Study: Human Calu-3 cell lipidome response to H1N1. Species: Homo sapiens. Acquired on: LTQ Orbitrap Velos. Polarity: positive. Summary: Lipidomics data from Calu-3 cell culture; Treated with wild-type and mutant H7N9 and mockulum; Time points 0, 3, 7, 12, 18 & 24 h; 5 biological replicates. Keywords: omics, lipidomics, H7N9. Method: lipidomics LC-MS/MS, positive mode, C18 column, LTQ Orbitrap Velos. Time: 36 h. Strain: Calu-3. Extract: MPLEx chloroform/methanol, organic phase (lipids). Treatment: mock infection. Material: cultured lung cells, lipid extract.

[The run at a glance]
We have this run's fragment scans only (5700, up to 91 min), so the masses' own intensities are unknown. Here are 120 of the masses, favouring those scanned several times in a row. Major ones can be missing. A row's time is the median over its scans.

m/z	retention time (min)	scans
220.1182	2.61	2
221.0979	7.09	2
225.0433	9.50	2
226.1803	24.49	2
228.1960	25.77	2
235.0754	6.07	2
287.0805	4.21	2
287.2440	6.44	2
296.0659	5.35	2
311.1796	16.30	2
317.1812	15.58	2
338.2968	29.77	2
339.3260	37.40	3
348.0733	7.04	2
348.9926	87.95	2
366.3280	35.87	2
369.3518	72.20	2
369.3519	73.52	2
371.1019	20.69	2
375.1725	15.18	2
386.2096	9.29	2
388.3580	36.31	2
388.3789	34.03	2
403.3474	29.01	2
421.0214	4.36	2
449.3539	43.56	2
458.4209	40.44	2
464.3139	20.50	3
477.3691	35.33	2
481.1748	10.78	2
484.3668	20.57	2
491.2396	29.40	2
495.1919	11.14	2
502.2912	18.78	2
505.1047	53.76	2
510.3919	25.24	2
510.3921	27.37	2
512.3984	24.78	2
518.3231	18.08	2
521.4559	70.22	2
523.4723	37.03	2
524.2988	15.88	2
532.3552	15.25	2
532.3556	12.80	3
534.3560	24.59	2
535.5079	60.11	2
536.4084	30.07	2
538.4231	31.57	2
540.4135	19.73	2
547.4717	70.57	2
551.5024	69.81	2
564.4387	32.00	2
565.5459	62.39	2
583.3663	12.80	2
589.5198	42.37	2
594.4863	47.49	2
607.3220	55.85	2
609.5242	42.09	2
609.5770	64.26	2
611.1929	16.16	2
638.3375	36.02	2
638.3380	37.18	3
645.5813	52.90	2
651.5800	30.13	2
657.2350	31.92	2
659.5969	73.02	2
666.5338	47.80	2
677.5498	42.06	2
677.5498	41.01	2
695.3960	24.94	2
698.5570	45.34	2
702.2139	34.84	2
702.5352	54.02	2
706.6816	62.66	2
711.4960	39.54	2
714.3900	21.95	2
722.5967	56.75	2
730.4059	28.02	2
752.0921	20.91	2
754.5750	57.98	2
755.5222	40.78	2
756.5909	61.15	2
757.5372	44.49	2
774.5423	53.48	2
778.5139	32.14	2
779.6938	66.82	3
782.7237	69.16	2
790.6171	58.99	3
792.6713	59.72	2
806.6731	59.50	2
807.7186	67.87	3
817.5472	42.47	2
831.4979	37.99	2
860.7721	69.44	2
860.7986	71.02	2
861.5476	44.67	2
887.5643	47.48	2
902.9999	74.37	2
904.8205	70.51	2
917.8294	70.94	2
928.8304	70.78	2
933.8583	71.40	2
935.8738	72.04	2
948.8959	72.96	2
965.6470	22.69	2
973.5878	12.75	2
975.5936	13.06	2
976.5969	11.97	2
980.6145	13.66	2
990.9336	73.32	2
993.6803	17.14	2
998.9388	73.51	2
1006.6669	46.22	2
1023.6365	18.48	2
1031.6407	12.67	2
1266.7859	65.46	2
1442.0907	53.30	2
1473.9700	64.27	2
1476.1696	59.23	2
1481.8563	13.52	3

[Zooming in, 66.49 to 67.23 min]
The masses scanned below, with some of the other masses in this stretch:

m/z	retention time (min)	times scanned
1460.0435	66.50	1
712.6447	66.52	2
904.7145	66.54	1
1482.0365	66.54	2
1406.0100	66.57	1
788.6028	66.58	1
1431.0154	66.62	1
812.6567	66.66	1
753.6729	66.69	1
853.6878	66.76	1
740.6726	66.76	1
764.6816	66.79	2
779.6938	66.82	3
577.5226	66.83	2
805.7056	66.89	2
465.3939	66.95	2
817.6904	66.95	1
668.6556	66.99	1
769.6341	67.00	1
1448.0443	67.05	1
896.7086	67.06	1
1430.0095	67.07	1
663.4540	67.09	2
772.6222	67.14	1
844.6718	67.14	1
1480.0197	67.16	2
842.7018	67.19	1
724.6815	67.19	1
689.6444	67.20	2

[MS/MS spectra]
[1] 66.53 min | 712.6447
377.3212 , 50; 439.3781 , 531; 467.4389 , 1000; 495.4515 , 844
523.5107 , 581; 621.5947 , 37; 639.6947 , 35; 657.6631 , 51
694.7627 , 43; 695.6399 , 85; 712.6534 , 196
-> Fragment formulas: 523.5107 C34H67O3+, 439.3781 C27H51O4+, 377.3212 C28H41+. The ion is C43H86NO6+.

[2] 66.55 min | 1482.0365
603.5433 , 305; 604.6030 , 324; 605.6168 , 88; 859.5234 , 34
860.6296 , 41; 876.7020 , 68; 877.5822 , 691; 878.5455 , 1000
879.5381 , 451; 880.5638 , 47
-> Tentative composition C81H150NaO17P2+. What was isolated is the M+2 isotope of that ion.

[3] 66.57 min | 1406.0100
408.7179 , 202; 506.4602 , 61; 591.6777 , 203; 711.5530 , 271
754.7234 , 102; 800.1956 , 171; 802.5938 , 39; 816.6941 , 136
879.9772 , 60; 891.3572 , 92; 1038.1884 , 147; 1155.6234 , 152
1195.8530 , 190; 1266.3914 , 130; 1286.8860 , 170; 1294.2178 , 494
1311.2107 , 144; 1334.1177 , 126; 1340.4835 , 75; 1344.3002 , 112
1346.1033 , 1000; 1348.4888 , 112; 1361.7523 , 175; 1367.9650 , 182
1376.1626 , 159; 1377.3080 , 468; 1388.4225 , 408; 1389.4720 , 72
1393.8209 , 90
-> Tentative composition C77H147O17P2+. Another ion of the same compound would help confirm this. Some main peaks are unassigned, so the spectrum may be mixed.

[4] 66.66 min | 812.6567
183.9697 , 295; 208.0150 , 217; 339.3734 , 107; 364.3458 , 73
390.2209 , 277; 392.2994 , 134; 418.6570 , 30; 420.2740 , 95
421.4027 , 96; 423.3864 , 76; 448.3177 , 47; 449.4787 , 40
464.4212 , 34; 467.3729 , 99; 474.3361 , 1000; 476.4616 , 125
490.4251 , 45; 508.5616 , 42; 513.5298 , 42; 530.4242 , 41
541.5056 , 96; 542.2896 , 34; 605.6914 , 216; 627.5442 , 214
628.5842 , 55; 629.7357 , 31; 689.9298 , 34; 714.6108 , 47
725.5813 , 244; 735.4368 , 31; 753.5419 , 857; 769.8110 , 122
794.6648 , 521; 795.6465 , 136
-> Tentative composition C47H91NO7P+. This scan alone may not settle the call.

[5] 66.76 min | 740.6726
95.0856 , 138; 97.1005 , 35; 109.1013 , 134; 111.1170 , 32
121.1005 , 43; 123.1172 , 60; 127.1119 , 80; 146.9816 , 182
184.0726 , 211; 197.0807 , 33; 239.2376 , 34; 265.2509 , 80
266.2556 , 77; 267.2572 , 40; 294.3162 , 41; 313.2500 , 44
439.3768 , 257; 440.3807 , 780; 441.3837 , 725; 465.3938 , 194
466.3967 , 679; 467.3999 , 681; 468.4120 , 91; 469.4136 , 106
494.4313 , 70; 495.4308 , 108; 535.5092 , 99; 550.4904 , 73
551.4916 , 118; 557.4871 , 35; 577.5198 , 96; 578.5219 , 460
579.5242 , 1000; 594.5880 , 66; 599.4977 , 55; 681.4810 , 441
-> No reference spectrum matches. No confident formula. Fragments with one fitting formula: 127.1119 C8H15O+, 123.1172 C9H15+, 109.1013 C8H13+, 95.0856 C7H11+.

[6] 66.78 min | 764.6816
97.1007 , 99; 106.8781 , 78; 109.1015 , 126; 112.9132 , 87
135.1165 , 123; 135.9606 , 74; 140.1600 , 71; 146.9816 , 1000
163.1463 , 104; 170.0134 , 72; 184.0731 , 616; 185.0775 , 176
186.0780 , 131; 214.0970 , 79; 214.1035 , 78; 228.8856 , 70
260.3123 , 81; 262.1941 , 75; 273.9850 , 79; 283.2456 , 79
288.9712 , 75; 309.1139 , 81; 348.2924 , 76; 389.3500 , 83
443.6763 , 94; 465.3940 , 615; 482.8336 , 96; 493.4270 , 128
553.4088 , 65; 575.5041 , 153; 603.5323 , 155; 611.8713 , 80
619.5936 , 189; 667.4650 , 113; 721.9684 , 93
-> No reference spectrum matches. No confident formula. Fragments with one fitting formula: 135.1165 C10H15+, 109.1015 C8H13+, 97.1007 C7H13+.

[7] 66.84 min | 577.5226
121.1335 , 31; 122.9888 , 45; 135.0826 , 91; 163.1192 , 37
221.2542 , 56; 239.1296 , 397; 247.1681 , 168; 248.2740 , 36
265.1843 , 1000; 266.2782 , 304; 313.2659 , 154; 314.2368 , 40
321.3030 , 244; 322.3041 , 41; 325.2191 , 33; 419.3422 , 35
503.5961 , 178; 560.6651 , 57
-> The ion is C37H69O4+. This scan alone may not settle the call.

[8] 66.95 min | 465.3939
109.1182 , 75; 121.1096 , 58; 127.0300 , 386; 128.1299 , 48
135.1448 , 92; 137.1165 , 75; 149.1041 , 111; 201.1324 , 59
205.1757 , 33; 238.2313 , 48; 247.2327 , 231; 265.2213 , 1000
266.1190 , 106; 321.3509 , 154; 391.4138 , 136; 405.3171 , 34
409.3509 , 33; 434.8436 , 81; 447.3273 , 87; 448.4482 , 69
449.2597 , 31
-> The ion is C29H53O4+. This scan alone may not settle the call.

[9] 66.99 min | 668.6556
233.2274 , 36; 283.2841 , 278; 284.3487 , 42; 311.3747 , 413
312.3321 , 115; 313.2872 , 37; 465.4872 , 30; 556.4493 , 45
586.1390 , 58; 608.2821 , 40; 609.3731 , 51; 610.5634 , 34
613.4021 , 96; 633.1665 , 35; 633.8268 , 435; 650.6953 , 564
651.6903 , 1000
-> Tentative composition C42H86NO4+. This scan alone may not settle the call. Some main peaks are unassigned, so the spectrum may be mixed.

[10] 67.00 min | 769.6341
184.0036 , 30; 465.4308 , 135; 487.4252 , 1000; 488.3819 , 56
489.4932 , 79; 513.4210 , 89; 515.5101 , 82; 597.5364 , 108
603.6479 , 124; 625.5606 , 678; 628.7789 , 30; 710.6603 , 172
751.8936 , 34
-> Tentative composition C47H86NaO6+. This scan alone may not settle the call.

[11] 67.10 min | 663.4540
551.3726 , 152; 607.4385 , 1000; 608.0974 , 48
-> The ion is C42H64O4P+. This scan alone may not settle the call. Some main peaks are unassigned, so the spectrum may be mixed.

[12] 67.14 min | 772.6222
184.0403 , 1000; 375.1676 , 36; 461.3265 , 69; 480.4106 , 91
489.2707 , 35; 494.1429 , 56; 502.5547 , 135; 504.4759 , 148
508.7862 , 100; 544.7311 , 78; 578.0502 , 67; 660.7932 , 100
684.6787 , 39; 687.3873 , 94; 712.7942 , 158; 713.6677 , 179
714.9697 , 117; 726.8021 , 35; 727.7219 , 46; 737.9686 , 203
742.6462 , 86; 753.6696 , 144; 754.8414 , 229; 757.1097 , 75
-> Tentative composition C44H87NO7P+.

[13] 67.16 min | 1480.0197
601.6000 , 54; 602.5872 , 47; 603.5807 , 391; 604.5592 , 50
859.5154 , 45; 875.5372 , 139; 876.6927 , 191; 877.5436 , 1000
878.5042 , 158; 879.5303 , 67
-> Tentative composition C81H150NaO17P2+. This scan alone may not settle the call. Some main peaks are unassigned, so the spectrum may be mixed.

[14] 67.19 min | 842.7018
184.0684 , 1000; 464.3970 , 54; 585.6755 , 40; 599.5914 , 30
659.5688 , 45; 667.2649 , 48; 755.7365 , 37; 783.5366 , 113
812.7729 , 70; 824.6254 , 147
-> Tentative composition C49H97NO7P+. Some main peaks are unassigned, so the spectrum may be mixed.

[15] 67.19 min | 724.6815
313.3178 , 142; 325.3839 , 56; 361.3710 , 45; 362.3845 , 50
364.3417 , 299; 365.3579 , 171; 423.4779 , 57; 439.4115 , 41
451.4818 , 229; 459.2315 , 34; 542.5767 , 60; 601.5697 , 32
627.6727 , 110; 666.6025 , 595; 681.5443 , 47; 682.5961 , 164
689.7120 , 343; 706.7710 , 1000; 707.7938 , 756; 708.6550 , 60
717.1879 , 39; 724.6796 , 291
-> Tentative composition C45H90NO5+. This scan alone may not settle the call. Some main peaks are unassigned, so the spectrum may be mixed.

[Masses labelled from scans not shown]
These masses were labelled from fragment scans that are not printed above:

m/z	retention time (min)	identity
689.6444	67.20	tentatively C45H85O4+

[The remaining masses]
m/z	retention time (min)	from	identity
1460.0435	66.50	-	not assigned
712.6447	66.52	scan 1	probably C43H86NO6+
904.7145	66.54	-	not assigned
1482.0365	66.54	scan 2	perhaps an isotope peak of C81H150NaO17P2+
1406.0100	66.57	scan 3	tentatively C77H147O17P2+ (the spectrum may be mixed)
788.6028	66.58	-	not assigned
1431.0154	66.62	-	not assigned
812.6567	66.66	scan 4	tentatively C47H91NO7P+
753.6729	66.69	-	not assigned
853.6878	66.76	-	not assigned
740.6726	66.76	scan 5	not assigned
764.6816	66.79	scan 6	not assigned
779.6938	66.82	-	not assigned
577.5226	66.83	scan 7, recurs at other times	probably C37H69O4+ (perhaps background, or a peak's tail)
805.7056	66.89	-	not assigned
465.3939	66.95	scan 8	probably C29H53O4+
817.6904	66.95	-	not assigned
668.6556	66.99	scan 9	tentatively C42H86NO4+ (the spectrum may be mixed)
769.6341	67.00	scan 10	tentatively C47H86NaO6+
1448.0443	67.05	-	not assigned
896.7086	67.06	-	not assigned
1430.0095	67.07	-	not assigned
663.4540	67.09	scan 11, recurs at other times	probably C42H64O4P+ (the spectrum may be mixed) (perhaps background, or a peak's tail)
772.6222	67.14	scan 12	tentatively C44H87NO7P+
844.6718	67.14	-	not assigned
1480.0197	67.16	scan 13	tentatively C81H150NaO17P2+ (the spectrum may be mixed)
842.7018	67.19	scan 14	tentatively C49H97NO7P+ (the spectrum may be mixed)
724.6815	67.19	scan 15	tentatively C45H90NO5+ (the spectrum may be mixed)